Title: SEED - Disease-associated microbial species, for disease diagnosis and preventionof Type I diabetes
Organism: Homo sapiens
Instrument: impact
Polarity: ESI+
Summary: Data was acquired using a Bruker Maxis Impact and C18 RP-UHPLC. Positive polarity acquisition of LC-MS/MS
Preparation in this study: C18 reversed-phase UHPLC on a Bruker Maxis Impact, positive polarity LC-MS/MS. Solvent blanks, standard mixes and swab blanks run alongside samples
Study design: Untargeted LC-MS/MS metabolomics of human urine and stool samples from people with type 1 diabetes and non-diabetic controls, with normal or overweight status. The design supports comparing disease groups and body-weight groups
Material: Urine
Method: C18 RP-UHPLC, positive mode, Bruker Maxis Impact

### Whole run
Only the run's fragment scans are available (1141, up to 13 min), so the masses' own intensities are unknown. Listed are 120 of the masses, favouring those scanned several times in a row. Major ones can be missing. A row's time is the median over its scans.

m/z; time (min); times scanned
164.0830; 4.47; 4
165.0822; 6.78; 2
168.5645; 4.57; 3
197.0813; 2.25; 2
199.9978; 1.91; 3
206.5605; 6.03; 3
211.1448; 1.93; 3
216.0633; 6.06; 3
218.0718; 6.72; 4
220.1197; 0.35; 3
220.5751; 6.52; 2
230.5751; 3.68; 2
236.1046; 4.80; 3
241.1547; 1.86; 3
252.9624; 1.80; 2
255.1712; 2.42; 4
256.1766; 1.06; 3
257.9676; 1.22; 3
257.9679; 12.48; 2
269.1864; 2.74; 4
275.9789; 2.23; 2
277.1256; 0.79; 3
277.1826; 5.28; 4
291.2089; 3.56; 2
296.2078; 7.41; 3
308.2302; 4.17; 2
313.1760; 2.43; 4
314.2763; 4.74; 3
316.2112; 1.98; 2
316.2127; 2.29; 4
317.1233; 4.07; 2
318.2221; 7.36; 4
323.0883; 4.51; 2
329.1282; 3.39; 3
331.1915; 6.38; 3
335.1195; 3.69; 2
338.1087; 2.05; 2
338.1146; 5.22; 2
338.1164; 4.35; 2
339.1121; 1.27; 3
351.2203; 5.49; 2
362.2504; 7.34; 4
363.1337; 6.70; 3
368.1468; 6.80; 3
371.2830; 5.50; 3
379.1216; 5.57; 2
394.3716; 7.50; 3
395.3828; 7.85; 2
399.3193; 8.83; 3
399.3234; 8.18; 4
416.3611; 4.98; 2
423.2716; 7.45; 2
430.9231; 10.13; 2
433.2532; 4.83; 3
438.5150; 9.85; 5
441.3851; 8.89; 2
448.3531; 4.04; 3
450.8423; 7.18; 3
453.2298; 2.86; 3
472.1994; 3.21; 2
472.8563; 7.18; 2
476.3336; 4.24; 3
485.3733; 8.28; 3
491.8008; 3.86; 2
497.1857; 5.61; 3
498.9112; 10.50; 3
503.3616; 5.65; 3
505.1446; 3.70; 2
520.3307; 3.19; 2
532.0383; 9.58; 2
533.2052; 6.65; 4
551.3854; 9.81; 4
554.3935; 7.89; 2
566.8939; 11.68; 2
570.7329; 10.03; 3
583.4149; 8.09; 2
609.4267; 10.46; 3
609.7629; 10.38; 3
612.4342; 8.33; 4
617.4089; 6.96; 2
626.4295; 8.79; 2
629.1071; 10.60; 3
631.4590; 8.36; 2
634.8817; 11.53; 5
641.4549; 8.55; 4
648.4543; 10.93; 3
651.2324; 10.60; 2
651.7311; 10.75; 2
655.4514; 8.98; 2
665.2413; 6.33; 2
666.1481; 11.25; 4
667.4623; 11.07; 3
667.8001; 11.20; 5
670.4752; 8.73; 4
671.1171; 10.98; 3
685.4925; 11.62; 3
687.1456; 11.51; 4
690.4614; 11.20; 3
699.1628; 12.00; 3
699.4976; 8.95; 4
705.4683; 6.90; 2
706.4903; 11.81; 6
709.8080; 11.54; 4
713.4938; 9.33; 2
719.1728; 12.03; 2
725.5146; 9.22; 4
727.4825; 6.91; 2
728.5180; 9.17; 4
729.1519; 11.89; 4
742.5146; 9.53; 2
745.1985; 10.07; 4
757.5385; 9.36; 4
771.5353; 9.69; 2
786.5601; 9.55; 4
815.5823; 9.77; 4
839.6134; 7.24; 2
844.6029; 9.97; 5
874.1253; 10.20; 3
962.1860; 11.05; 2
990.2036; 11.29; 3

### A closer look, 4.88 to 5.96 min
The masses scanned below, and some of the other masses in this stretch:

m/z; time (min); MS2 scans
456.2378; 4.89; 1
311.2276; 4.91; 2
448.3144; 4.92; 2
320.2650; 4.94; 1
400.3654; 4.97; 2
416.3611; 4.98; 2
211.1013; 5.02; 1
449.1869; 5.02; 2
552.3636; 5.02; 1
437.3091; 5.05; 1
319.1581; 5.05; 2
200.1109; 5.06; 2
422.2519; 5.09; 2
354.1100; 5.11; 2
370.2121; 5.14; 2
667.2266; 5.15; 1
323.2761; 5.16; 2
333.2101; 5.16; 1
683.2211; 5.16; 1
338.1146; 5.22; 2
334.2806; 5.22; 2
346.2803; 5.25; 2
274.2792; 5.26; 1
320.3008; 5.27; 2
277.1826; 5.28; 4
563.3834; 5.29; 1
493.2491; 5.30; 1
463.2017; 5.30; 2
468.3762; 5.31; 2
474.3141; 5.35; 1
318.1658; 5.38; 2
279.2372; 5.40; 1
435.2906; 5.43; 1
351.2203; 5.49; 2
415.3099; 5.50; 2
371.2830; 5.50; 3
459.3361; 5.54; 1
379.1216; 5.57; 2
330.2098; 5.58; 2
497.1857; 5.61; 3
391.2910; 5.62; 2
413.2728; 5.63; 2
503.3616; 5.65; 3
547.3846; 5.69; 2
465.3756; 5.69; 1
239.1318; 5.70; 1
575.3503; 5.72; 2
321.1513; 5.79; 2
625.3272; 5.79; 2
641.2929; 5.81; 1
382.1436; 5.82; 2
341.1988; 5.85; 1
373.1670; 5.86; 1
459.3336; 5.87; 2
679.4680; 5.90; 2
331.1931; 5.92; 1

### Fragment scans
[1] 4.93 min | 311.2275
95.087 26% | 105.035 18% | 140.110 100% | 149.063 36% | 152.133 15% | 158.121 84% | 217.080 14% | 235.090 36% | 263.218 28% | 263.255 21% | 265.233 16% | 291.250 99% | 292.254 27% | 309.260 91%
Small ions: 95.087 C7H11+.

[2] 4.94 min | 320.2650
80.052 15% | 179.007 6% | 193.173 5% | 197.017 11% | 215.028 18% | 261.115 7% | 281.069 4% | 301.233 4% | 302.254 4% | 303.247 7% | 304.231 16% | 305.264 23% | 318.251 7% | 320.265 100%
Precursor loses H2O to 302.254.

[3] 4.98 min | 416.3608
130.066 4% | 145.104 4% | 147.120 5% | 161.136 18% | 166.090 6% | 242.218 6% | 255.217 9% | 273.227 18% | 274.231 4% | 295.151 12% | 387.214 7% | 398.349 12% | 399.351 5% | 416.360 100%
Precursor loses H2O to 398.349.

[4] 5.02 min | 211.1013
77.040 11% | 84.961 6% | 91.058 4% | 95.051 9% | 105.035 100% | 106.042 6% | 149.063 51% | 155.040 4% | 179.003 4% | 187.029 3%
Formula candidates: C8H19O4S+, score 0.25.

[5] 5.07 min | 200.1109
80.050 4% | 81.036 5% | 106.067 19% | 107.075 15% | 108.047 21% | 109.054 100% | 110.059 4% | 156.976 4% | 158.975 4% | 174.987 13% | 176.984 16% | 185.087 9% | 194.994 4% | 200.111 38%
Formula candidates: C10H18NOS+, score 0.52. Assuming C10H18NOS+: peaks explained: 108.047 C3H10NOS+, 106.067 C4H12NS+, 80.050 C5H6N+.

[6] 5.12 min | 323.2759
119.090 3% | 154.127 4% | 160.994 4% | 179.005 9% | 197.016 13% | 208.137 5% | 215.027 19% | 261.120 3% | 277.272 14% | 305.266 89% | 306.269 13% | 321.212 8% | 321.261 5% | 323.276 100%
Precursor loses H2O to 305.266, CH2O2 to 277.272.

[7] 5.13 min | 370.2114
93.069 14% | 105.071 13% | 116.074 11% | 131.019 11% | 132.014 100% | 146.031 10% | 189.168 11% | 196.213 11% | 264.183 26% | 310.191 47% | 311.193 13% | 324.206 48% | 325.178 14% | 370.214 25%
Precursor loses CH2O2 to 324.206, C2H4O2 to 310.191.

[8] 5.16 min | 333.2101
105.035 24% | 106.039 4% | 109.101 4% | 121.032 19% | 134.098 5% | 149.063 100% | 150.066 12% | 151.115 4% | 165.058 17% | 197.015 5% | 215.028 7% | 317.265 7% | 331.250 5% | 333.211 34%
Ion formula probably C20H29O4+. A better scan would help confirm this. Some main peaks are unassigned, so the spectrum may be mixed.

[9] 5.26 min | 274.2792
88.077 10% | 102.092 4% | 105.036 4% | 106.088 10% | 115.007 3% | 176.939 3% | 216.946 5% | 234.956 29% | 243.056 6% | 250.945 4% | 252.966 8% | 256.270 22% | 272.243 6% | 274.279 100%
Precursor loses H2O to 256.270. Small ions: 106.088 C4H12NO2+.

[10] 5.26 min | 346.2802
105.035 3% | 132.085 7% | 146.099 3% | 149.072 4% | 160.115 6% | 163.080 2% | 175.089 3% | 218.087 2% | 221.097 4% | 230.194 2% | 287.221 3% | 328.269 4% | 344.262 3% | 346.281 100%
Precursor loses H2O to 328.269.

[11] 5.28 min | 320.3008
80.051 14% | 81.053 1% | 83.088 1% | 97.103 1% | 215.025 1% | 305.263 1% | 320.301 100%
Small ions: 83.088 C6H11+, 80.051 C5H6N+.

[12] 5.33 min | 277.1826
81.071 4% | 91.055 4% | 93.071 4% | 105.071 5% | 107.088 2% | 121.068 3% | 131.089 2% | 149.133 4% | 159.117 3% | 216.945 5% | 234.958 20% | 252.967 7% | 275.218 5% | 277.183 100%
The ion is C17H25O3+. A better scan would help confirm this.

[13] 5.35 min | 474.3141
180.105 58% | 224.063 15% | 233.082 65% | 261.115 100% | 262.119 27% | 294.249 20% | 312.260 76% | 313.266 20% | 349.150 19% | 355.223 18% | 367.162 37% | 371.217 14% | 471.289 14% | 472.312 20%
Precursor loses C6H10O5 to 312.260, C6H12O6 to 294.249.

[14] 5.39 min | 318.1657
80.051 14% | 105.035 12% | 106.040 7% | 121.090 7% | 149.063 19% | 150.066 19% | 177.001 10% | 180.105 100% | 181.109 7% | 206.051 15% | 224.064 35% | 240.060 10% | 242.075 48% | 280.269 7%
Formula candidates: C15H29NO2PS+, score 0.10. Small ions: 80.051 C5H6N+.

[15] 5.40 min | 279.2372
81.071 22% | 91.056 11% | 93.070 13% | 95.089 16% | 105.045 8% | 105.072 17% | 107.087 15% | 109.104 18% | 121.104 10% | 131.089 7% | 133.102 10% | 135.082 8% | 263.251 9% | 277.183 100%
Unknown.

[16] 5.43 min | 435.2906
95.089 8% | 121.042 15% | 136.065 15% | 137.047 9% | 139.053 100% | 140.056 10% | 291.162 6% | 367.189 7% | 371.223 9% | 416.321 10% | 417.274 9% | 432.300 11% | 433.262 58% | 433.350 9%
Ion formula probably C24H39N2O5+. A better scan would help confirm this.
Peak assignments:
  m/z 417.274 C24H37N2O4+ loss of H2O
  m/z 371.223 C23H31O4+
  m/z 291.162 C17H23O4+
  m/z 139.053 C11H7+

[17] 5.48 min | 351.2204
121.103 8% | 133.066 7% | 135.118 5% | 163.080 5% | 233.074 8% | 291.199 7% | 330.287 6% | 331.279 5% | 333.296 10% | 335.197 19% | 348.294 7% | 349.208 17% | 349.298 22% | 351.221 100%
Ion formula probably C20H31O5+. A better scan would help confirm this.

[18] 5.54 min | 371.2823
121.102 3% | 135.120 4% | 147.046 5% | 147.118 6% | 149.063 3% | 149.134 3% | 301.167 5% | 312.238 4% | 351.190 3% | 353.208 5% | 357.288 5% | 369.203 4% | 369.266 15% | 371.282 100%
Small ions: 149.134 C11H17+, 121.102 C9H13+.

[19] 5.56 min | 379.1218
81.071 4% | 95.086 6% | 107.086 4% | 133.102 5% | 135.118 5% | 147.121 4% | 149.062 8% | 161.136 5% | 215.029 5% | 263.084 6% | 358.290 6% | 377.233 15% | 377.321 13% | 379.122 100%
Small ions: 135.118 C10H15+, 95.086 C7H11+, 81.071 C6H9+.

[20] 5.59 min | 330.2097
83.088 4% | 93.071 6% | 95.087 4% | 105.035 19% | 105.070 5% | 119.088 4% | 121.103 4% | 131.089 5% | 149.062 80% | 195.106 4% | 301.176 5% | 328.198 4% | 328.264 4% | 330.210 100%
The ion is C20H28NO3+. A better scan would help confirm this.

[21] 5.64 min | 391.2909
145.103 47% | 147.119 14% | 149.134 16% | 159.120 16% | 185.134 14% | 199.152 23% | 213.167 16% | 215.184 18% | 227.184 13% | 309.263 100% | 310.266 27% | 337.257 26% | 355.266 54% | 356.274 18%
Formula candidates: C21H43O4S+, score 0.14. Precursor loses 3 H2O to 337.257. Small ions: 149.134 C11H17+.

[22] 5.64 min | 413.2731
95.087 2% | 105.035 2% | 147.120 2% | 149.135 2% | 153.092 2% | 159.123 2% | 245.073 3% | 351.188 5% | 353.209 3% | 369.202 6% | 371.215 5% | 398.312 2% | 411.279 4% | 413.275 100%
Small ions: 95.087 C7H11+.

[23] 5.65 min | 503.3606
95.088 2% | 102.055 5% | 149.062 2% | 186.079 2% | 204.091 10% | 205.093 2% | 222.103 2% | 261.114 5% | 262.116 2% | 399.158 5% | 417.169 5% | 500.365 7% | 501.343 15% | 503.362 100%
Small ions: 102.055 C4H8NO2+.

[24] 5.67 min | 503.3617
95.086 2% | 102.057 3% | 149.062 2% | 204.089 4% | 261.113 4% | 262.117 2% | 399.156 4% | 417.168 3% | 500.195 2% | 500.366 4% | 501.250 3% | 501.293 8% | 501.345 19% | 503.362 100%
Small ions: 102.057 C4H8NO2+, 95.086 C7H11+.

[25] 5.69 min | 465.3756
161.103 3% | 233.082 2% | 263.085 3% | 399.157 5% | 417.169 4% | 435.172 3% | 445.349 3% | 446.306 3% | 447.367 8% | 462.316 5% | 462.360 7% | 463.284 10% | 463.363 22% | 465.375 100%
Precursor loses H2O to 447.367.

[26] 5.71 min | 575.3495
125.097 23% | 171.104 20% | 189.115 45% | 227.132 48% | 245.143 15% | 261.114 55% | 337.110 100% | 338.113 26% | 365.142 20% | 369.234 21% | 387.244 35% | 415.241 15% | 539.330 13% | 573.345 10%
Ion formula probably C29H51O11+. A better scan would help confirm this.

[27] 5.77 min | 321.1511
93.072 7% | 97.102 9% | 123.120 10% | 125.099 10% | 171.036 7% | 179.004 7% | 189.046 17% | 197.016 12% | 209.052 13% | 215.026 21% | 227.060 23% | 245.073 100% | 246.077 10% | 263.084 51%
Small ions: 97.102 C7H13+.

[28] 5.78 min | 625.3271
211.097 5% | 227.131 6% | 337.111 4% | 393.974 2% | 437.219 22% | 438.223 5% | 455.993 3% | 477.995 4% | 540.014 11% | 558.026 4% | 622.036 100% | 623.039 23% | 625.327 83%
Ion formula probably C30H50NaO12+. A better scan would help confirm this. Some main peaks are unassigned, so the spectrum may be mixed.

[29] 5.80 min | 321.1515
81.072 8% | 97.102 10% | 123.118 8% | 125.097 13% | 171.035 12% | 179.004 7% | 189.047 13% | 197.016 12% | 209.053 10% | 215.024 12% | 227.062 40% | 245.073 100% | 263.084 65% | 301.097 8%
Reads as metal adduct ion.

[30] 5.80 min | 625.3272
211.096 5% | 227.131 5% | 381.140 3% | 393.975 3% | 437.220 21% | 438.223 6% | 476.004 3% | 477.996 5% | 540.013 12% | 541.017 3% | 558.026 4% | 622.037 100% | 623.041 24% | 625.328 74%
Ion formula probably C30H50NaO12+. A better scan would help confirm this. Some main peaks are unassigned, so the spectrum may be mixed.

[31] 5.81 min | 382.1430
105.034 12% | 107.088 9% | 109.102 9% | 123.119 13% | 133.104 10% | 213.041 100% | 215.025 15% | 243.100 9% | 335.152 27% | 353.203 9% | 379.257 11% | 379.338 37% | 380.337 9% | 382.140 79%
Small ions: 123.119 C9H15+, 109.102 C8H13+.

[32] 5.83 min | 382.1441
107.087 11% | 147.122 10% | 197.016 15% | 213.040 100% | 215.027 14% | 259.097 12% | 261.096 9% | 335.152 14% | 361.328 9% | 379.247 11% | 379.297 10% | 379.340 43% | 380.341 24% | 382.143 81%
Small ions: 107.087 C8H11+.

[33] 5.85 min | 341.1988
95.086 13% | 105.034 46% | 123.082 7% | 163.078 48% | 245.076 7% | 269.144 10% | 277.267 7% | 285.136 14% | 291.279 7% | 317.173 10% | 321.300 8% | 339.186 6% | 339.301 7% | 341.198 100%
Precursor loses C4H8 to 285.136. Small ions: 95.086 C7H11+.

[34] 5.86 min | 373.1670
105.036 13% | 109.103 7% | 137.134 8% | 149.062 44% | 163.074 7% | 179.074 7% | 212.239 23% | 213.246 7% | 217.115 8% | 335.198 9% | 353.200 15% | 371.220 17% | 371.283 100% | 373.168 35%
Small ions: 137.134 C10H17+.

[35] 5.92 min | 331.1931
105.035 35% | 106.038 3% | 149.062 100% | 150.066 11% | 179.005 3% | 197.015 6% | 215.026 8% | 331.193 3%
Ion formula probably C20H27O4+. A better scan would help confirm this.
Peak assignments:
  m/z 331.193 precursor
  m/z 149.062 C9H9O2+
  m/z 105.035 C7H5O+

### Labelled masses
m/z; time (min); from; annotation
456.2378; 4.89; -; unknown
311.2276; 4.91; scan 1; unknown
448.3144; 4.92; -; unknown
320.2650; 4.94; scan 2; unknown
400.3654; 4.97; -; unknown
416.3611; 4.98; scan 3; unknown
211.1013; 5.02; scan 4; unknown
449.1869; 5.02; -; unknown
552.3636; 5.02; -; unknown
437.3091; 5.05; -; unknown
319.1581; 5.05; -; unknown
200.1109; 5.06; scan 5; unknown
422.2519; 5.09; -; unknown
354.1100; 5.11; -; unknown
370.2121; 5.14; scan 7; unknown
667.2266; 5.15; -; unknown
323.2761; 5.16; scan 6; unknown
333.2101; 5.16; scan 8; tentatively C20H29O4+ (the spectrum may be mixed)
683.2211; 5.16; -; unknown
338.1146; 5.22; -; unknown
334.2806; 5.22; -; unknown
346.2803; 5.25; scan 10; unknown
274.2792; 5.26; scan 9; unknown
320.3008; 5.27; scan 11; unknown
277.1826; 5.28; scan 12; probably C17H25O3+
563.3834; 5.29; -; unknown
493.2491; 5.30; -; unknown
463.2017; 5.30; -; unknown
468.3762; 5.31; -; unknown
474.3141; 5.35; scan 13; unknown
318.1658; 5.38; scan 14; unknown
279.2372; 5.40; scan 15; unknown
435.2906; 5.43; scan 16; tentatively C24H39N2O5+
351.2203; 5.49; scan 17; tentatively C20H31O5+
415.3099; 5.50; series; probably a PEG-type polymer or detergent, one of a series with steps of C2H4O
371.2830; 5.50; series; probably a PEG-type polymer or detergent, one of a series with steps of C2H4O
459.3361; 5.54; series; probably a PEG-type polymer or detergent, one of a series with steps of C2H4O
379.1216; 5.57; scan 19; unknown
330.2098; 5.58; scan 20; probably C20H28NO3+
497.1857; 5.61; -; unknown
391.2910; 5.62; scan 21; unknown
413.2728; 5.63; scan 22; unknown
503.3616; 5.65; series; probably a PEG-type polymer or detergent, one of a series with steps of C2H4O
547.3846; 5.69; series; probably a PEG-type polymer or detergent, one of a series with steps of C2H4O
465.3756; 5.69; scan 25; unknown
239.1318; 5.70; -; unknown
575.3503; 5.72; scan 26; tentatively C29H51O11+
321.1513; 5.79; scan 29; probably a metal adduct ion
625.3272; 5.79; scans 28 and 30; tentatively C30H50NaO12+ (the spectrum may be mixed)
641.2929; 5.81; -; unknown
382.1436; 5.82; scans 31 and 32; unknown
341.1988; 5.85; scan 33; unknown
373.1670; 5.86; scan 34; unknown
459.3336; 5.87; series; probably a PEG-type polymer or detergent, one of a series with steps of C2H4O
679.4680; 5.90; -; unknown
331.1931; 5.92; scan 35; tentatively C20H27O4+